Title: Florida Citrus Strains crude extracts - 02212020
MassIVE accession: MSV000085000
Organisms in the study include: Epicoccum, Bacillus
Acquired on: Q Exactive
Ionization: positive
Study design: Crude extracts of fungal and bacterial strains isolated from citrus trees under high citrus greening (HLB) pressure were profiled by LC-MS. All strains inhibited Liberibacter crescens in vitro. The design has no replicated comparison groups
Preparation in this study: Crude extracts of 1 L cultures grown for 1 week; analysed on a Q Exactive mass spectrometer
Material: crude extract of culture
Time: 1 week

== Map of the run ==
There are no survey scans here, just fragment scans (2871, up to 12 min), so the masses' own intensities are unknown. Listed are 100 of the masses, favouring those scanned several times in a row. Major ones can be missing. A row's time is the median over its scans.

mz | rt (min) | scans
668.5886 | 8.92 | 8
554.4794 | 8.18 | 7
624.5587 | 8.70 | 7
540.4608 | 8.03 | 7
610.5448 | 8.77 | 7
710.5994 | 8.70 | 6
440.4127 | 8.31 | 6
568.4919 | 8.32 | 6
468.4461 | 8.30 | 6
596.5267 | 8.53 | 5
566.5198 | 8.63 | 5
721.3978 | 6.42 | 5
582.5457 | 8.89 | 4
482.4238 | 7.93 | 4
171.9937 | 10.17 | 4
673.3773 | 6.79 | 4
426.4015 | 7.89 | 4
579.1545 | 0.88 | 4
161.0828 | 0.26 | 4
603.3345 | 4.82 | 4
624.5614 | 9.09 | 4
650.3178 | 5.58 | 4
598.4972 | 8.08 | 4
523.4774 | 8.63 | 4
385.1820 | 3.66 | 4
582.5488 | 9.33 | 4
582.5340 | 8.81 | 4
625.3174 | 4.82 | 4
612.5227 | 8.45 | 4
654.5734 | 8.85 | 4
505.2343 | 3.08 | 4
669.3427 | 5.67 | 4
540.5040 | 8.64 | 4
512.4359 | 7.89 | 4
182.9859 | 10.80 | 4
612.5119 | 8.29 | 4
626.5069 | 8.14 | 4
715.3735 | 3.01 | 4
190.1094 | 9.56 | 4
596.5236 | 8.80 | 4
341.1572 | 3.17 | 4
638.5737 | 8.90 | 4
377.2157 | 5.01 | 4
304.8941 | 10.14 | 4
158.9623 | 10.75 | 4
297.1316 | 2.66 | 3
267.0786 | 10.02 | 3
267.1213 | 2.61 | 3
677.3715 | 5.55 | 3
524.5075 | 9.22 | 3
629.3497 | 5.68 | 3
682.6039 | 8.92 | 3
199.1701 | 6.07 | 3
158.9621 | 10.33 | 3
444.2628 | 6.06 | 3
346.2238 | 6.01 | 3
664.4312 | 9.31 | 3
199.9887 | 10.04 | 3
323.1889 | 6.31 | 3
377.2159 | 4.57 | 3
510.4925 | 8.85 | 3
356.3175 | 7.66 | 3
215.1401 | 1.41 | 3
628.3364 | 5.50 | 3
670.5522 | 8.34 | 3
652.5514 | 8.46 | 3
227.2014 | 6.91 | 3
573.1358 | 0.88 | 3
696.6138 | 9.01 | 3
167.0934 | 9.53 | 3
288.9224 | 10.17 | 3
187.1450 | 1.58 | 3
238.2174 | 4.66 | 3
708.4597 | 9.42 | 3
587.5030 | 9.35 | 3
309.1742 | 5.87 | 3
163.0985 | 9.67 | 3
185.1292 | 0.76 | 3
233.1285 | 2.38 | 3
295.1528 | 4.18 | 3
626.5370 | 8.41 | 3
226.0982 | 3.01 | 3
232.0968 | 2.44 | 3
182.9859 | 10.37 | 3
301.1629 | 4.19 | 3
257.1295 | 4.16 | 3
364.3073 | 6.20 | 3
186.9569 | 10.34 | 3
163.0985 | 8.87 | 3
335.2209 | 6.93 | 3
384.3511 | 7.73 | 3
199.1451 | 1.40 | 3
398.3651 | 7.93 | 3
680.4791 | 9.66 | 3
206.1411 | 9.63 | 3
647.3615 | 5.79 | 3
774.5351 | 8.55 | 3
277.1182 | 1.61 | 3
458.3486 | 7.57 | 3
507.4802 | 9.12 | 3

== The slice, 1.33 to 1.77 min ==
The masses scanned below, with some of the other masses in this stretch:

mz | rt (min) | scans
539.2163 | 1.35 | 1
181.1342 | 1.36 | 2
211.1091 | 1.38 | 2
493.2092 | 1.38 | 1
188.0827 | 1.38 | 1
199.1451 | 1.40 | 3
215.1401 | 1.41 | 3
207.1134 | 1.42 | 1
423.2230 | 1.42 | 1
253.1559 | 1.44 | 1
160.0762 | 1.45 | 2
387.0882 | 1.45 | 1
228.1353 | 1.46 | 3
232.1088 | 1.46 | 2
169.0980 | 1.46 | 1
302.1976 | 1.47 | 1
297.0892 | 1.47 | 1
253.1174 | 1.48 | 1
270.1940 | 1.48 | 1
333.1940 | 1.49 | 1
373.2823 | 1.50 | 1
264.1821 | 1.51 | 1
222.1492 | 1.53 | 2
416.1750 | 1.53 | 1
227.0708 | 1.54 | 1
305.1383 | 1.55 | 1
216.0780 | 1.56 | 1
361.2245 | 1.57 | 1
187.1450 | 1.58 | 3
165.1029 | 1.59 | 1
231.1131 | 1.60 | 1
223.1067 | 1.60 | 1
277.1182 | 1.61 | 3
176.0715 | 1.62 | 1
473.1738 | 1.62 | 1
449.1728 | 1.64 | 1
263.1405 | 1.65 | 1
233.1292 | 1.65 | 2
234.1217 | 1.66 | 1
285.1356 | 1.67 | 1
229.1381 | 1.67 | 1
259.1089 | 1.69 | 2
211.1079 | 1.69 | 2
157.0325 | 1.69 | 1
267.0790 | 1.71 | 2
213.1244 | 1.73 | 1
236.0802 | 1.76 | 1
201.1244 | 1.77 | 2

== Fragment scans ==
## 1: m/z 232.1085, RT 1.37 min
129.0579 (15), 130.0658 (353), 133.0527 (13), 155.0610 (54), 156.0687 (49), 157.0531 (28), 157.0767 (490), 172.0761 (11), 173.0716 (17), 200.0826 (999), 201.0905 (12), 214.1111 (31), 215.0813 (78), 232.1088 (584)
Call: Ion formula C12H14N3O2+; adduct and structure open. (p = 0.99).
Peak formulas, by exact mass:
m/z 232.1088 C12H14N3O2+ precursor
m/z 200.0826 C11H10N3O+ (CH4O lost)
m/z 157.0767 C10H9N2+ (C2H5NO2 lost)
m/z 155.0610 C10H7N2+ (C2H7NO2 lost)
m/z 130.0658 C9H8N+

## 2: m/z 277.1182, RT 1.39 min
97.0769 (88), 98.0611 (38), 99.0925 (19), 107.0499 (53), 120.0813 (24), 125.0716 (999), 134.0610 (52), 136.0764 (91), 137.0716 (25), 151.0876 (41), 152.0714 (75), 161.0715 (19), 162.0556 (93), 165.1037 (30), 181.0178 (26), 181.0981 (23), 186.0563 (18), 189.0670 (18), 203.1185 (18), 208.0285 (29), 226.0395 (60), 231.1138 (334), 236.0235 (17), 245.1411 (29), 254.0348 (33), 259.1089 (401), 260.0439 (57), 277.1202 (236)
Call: Mass differences fit H2O to 259.1089, CH2O2 to 231.1138. Tentative formulas, best first: C14H17N2O4+, score 0.89. Top candidate: [M+H]+ of C14H16N2O4. Assuming C14H17N2O4+: assigned ions: 259.1089 C14H15N2O3+, 231.1138 C13H15N2O2+, 162.0556 C9H8NO2+, 152.0714 C8H10NO2+, 151.0876 C8H11N2O+, 136.0764 C8H10NO+, 134.0610 C8H8NO+, 125.0716 C6H9N2O+, 107.0499 C7H7O+, 97.0769 C5H9N2+. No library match.

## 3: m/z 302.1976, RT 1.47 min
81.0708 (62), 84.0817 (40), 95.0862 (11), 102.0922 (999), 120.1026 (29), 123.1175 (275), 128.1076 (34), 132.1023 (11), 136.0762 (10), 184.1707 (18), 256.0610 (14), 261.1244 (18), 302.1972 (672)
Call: [M+H]+ of C15H27NO5; best candidate, uncertain: CC1(C)CC(OC(=O)CCC(=O)O)CC(C)(C)N1CCO. (p = 0.65).
Peak formulas, by exact mass:
m/z 302.1972 C15H28NO5+ precursor
m/z 123.1175 C9H15+
m/z 102.0922 C5H12NO+
m/z 84.0817 C5H10N+
m/z 81.0708 C6H9+
Chance of each structure for C15H27NO5 [M+H]+:
CC1(C)CC(OC(=O)CCC(=O)O)CC(C)(C)N1CCO, p=65%
CC1(C)CC(O)CC(C)(C)N1CCOC(=O)CCC(=O)O, p=5%
CCON1C(C)(C)CC(OC(=O)CCC(=O)O)CC1(C)C, p=4%
CC(O)N1C(C)(C)CC(OC(=O)CCC(=O)O)CC1(C)C, p=3%
not listed, p=23%

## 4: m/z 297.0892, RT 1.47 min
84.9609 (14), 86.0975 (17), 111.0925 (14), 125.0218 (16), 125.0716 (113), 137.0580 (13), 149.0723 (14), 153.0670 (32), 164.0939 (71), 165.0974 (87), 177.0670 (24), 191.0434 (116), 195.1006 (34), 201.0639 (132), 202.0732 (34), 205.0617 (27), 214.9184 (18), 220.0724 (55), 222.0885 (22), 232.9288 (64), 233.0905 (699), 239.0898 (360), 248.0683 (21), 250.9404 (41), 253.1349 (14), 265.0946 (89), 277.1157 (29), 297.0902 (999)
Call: Best ion formula, uncertain: C11H18N2NaO4S+. (p = 0.58).
Peak formulas, by exact mass:
m/z 297.0902 C11H18N2NaO4S+ precursor
m/z 233.0905 C10H14N2NaO3+ (CH4OS lost)
m/z 195.1006 C9H16NaO3+
m/z 191.0434 C7H8N2NaO3+
m/z 153.0670 C7H9N2O2+
m/z 125.0716 C6H9N2O+

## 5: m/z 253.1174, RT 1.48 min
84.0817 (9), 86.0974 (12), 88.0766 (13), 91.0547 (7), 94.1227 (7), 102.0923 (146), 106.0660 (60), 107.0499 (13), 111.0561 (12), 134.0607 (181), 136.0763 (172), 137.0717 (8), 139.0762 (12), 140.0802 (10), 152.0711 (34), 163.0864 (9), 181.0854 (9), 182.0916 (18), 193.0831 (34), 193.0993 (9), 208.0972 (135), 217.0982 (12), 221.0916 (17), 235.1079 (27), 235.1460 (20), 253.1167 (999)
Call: Mass differences fit H2O to 235.1079. Low-mass fragments fit 152.0711 C8H10NO2+, 139.0762 C8H11O2+, 136.0763 C8H10NO+, 111.0561 C5H7N2O+, 107.0499 C7H7O+, 106.0660 C7H8N+, 102.0923 C5H12NO+, 88.0766 C4H10NO+, 86.0974 C5H12N+. No confident formula. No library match.

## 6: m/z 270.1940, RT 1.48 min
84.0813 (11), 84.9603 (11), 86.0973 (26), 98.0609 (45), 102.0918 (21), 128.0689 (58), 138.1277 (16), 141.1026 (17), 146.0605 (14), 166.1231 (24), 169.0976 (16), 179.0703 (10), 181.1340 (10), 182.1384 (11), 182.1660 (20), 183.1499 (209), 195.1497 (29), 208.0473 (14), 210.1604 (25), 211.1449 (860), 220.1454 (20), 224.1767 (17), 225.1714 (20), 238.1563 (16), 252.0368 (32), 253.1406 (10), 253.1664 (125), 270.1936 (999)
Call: Tentatively cyclo(L-Leu-Arg), CC(C)CC1NC(=O)C(CCCNC(=N)N)NC1=O or a related isomer (C12H23N5O2, [M+H]+). (p = 0.50). Likely class: Carboxylic acids and derivatives.
Peak formulas, by exact mass:
m/z 270.1936 C12H24N5O2+ precursor
m/z 253.1664 C12H21N4O2+ (NH3 lost)
m/z 211.1449 C11H19N2O2+ (CH5N3 lost)
m/z 183.1499 C10H19N2O+ (C2H5N3O lost)
m/z 98.0609 C5H8NO+
Chance of each structure for C12H23N5O2 [M+H]+:
cyclo(L-Leu-Arg), CC(C)CC1NC(=O)C(CCCNC(=N)N)NC1=O, p=36%
CCC(C)C1NC(=O)C(CCCNC(=N)N)NC1=O (in silico), p=8%
not listed, p=56%

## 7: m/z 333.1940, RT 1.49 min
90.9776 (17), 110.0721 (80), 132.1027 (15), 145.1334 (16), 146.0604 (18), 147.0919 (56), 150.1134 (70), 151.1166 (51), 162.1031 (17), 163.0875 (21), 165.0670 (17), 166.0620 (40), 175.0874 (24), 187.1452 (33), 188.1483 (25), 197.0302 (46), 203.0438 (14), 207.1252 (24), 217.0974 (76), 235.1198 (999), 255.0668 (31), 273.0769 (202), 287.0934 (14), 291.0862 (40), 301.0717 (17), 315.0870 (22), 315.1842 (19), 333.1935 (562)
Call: Tentative formulas, best first: C17H25N4O3+, score 0.59. Top candidate: [M+H]+ of C17H24N4O3. Assuming C17H25N4O3+: assigned ions: 235.1198 C11H15N4O2+, 217.0974 C12H13N2O2+, 166.0620 C7H8N3O2+, 150.1134 C6H16NO3+, 147.0919 C9H11N2+, 110.0721 C5H8N3+. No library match.

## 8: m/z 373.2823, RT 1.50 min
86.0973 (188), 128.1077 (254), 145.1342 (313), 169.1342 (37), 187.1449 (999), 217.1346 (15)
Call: Ion formula C18H37N4O4+; adduct and structure open. (p = 1.00). Likely class: Carboxylic acids and derivatives.
Peak formulas, by exact mass:
m/z 187.1449 C9H19N2O2+
m/z 145.1342 C7H17N2O+
m/z 128.1077 C7H14NO+
m/z 86.0973 C5H12N+

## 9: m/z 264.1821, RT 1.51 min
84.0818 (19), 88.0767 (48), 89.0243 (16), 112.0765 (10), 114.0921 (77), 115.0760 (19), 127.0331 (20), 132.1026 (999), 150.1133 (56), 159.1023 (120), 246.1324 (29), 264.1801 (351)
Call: Tentative formulas, best first: C12H26NO5+, score 0.77. Assuming C12H26NO5+: assigned product ions: 159.1023 C8H15O3+, 150.1133 C6H16NO3+. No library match.

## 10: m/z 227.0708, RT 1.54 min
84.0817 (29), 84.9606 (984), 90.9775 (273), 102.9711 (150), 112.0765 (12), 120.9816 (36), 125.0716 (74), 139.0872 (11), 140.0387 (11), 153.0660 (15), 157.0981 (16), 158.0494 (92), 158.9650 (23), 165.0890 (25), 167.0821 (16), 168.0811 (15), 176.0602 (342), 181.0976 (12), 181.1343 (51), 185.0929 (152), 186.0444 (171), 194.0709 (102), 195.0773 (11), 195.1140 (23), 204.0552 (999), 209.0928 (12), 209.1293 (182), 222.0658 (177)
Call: Likely calcium adduct ion: CaC8H15N2O3+. (p = 0.58)

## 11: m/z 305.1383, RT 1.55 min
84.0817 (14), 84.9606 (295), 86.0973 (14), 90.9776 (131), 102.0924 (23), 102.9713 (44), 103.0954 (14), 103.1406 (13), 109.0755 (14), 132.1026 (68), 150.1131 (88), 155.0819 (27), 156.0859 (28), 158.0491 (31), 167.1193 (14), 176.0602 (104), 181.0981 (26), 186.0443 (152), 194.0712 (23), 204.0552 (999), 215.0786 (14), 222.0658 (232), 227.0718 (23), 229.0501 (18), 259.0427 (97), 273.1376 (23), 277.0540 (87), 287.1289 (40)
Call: Low-mass fragments fit 150.1131 C6H16NO3+, 132.1026 C6H14NO2+. No confident formula. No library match.

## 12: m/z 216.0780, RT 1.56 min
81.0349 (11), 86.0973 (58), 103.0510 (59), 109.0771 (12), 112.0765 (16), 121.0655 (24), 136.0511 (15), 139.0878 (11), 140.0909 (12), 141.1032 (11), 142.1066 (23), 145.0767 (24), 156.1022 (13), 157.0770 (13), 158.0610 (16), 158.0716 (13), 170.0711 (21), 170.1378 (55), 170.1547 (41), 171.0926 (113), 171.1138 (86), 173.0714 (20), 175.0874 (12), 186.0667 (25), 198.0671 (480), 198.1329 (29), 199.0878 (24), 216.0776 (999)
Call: [M+H]+ of C11H9N3O2; best candidate, uncertain: Pirquinozol, O=c1[nH]c2ccccc2c2cc(CO)nn12. (p = 0.62).
Peak formulas, by exact mass:
m/z 216.0776 C11H10N3O2+ precursor
m/z 198.0671 C11H8N3O+ (H2O lost)
m/z 186.0667 C10H8N3O+ (CH2O lost)
m/z 173.0714 C10H9N2O+ (HNCO lost)
m/z 170.0711 C10H8N3+ (CH2O2 lost)
m/z 145.0767 C9H9N2+ (C2HNO2 lost)
m/z 121.0655 C8H9O+ (C3HN3O lost)
Chance of each structure for C11H9N3O2 [M+H]+:
Pirquinozol, O=c1[nH]c2ccccc2c2cc(CO)nn12, p=62%
not listed, p=38%

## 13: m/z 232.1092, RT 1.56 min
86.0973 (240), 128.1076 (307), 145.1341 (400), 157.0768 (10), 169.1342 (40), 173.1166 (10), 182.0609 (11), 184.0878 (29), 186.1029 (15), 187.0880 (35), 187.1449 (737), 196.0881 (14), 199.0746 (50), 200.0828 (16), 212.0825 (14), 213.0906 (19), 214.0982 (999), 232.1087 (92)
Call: Ion formula C12H14N3O2+; adduct and structure open. A better scan would help confirm this.

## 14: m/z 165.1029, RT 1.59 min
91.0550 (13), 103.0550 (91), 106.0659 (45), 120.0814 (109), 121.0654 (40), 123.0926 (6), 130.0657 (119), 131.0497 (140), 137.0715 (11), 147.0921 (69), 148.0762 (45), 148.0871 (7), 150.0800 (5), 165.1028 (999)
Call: Ion formula C9H13N2O+; adduct and structure open. (p = 0.94).
Peak formulas, by exact mass:
m/z 165.1028 C9H13N2O+ precursor
m/z 148.0762 C9H10NO+ (NH3 lost)
m/z 147.0921 C9H11N2+ (H2O lost)
m/z 137.0715 C7H9N2O+ (C2H4 lost)
m/z 130.0657 C9H8N+ (H2O + NH3 lost)
m/z 123.0926 C7H11N2+ (C2H2O lost)
m/z 121.0654 C8H9O+ (CH4N2 lost)
m/z 120.0814 C8H10N+ (CH3NO lost)
m/z 106.0659 C7H8N+ (C2H5NO lost)
m/z 103.0550 C8H7+ (CH6N2O lost)
m/z 91.0550 C7H7+ (C2H6N2O lost)
Chance of each structure for C9H12N2O [M+H]+:
2-hydroxy-3-phenylpropanimidamide, N=C(N)C(O)Cc1ccccc1, p=43%
NC(=O)C(N)Cc1ccccc1, p=14%
not listed, p=43%

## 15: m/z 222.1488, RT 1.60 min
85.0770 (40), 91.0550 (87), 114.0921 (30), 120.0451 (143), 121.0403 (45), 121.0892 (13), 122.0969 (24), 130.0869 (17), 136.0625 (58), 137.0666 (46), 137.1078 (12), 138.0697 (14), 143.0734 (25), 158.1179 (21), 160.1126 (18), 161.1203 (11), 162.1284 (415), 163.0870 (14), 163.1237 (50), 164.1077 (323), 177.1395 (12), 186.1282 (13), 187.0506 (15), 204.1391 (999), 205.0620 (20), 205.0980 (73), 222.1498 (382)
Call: Ion formula C13H20NO2+; adduct and structure open. (p = 1.00).
Peak formulas, by exact mass:
m/z 222.1498 C13H20NO2+ precursor
m/z 204.1391 C13H18NO+ (H2O lost)
m/z 164.1077 C10H14NO+ (C3H6O lost)
m/z 162.1284 C11H16N+ (C2H4O2 lost)
m/z 120.0451 C7H6NO+
m/z 91.0550 C7H7+

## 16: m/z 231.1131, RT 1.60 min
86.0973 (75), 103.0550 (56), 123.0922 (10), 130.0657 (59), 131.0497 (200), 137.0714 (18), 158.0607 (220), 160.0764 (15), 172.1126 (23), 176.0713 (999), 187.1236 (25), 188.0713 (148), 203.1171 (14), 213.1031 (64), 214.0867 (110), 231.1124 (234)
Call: Best ion formula, uncertain: C13H15N2O2+. (p = 0.55).
Peak formulas, by exact mass:
m/z 231.1124 C13H15N2O2+ precursor
m/z 214.0867 C13H12NO2+ (NH3 lost)
m/z 213.1031 C13H13N2O+ (H2O lost)
m/z 188.0713 C11H10NO2+ (C2H5N lost)
m/z 176.0713 C10H10NO2+ (C3H5N lost)
m/z 158.0607 C10H8NO+ (C3H7NO lost)
m/z 131.0497 C9H7O+
m/z 130.0657 C9H8N+
m/z 103.0550 C8H7+

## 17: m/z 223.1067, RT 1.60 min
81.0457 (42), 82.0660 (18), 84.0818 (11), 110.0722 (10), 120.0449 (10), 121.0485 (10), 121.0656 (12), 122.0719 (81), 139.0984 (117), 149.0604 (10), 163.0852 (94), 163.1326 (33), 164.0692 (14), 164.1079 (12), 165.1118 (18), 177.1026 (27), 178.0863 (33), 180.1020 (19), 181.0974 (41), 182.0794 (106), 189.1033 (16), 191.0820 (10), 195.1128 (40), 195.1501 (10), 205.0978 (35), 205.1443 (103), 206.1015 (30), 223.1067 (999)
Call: Mass differences fit CO to 195.1128, HNCO to 180.1020, CH3NO to 178.0863, C2H4O2 to 163.0852. Low-mass fragments fit 164.1079 C10H14NO+, 121.0656 C8H9O+, 84.0818 C5H10N+, 82.0660 C5H8N+, 81.0457 C4H5N2+. No confident formula. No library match.

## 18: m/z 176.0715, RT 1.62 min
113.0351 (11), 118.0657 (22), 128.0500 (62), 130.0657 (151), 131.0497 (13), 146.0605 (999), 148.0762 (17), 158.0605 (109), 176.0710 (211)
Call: Ion formula C10H10NO2+; adduct and structure open. (p = 0.98).
Peak formulas, by exact mass:
m/z 176.0710 C10H10NO2+ precursor
m/z 158.0605 C10H8NO+ (H2O lost)
m/z 146.0605 C9H8NO+ (CH2O lost)
m/z 130.0657 C9H8N+ (CH2O2 lost)
m/z 128.0500 C9H6N+ (CH4O2 lost)

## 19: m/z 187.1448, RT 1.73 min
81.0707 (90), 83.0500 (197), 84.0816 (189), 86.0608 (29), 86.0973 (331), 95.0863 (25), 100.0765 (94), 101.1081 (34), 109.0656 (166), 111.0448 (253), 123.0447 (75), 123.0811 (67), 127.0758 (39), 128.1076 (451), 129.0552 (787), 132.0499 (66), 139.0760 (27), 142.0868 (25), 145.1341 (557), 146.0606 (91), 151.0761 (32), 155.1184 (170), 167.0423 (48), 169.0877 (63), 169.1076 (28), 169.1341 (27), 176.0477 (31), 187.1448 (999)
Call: Likely formula C9H18N2O2 ([M+H]+, ion C9H19N2O2+). (p = 0.97).
Peak formulas, by exact mass:
m/z 187.1448 C9H19N2O2+ precursor
m/z 155.1184 C8H15N2O+ (CH4O lost)
m/z 145.1341 C7H17N2O+ (C2H2O lost)
m/z 128.1076 C7H14NO+ (C2H5NO lost)
m/z 127.0758 C7H11O2+ (C2H8N2 lost)
m/z 123.0811 C8H11O+
m/z 109.0656 C7H9O+
m/z 101.1081 C5H13N2+ (C4H6O2 lost)
m/z 100.0765 C5H10NO+ (C4H9NO lost)
m/z 86.0973 C5H12N+
m/z 84.0816 C5H10N+
m/z 83.0500 C5H7O+
m/z 81.0707 C6H9+
Chance of each structure for C9H18N2O2 [M+H]+:
N-(5-acetamidopentyl)acetamide, CC(=O)NCCCCCNC(C)=O, p=43%
not listed, p=57%

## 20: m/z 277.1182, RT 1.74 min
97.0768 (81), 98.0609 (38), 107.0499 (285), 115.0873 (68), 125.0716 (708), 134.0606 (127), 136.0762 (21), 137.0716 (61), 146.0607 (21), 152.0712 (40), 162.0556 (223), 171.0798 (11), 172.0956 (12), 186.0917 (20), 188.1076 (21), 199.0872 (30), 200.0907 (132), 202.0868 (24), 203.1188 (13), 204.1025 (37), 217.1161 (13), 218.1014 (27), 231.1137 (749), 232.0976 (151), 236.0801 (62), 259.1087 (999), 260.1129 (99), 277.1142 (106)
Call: Precursor ion composition C14H17N2O4+; no structure assigned.
Peak formulas, by exact mass:
m/z 259.1087 C14H15N2O3+ (H2O lost)
m/z 232.0976 C13H14NO3+ (CH3NO lost)
m/z 231.1137 C13H15N2O2+ (CH2O2 lost)
m/z 162.0556 C9H8NO2+
m/z 152.0712 C8H10NO2+
m/z 137.0716 C7H9N2O+
m/z 134.0606 C8H8NO+
m/z 125.0716 C6H9N2O+
m/z 115.0873 C5H11N2O+
m/z 107.0499 C7H7O+
m/z 97.0768 C5H9N2+

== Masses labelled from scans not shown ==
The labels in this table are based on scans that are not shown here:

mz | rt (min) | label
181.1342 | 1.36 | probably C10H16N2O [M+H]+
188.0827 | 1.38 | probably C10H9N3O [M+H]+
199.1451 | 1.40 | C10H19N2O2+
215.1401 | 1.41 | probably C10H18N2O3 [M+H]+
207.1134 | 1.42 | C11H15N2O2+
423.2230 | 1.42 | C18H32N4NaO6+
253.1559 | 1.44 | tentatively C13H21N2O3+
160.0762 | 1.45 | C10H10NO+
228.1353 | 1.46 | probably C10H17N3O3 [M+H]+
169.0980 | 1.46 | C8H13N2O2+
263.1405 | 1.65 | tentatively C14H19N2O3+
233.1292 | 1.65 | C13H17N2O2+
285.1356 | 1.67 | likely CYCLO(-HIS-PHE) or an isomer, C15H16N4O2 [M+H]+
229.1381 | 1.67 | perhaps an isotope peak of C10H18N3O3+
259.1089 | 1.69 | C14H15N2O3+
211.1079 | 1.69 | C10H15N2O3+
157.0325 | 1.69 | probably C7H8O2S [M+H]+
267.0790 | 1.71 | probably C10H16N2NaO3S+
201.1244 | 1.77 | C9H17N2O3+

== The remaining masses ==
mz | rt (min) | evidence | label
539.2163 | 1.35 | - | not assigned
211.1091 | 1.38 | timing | probably [M+H-NH3]+ of the molecule that gives 228.1353 (C10H17N3O3)
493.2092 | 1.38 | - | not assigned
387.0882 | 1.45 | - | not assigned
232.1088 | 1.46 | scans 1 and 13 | C12H14N3O2+
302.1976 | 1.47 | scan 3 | tentatively CC1(C)CC(OC(=O)CCC(=O)O)CC(C)(C)N1CCO, C15H27NO5 [M+H]+, usually a lab contaminant
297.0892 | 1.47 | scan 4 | tentatively C11H18N2NaO4S+
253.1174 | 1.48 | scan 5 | not assigned
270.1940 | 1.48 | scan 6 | tentatively cyclo(L-Leu-Arg) or an isomer, C12H23N5O2 [M+H]+
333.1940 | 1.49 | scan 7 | not assigned
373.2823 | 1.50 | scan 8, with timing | probably [2M+H]+ of the molecule that gives 187.1450 (C9H18N2O2)
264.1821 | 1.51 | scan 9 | not assigned
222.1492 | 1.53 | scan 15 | C13H20NO2+
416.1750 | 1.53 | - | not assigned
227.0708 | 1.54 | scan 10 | probably a calcium adduct ion
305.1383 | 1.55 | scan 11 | not assigned
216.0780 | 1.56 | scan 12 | tentatively Pirquinozol, C11H9N3O2 [M+H]+
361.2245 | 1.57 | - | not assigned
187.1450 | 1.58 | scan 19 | probably C9H18N2O2 [M+H]+
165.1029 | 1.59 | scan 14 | C9H13N2O+
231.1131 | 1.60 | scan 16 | tentatively C13H15N2O2+
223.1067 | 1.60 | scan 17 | not assigned
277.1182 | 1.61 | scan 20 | C14H17N2O4+
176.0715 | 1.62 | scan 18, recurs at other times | C10H10NO2+ (perhaps background, or a peak's tail)
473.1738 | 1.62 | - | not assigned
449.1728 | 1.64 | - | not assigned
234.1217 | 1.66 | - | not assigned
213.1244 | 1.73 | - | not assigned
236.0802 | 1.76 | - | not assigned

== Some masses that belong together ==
- At 1.46 min, 2 masses probably come from one molecule, C10H17N3O3: 228.1353 [M+H]+ and 211.1091 [M+H-NH3]+.
- At 1.58 min, 2 masses probably come from one molecule, C9H18N2O2: 187.1450 [M+H]+ and 373.2823 [2M+H]+.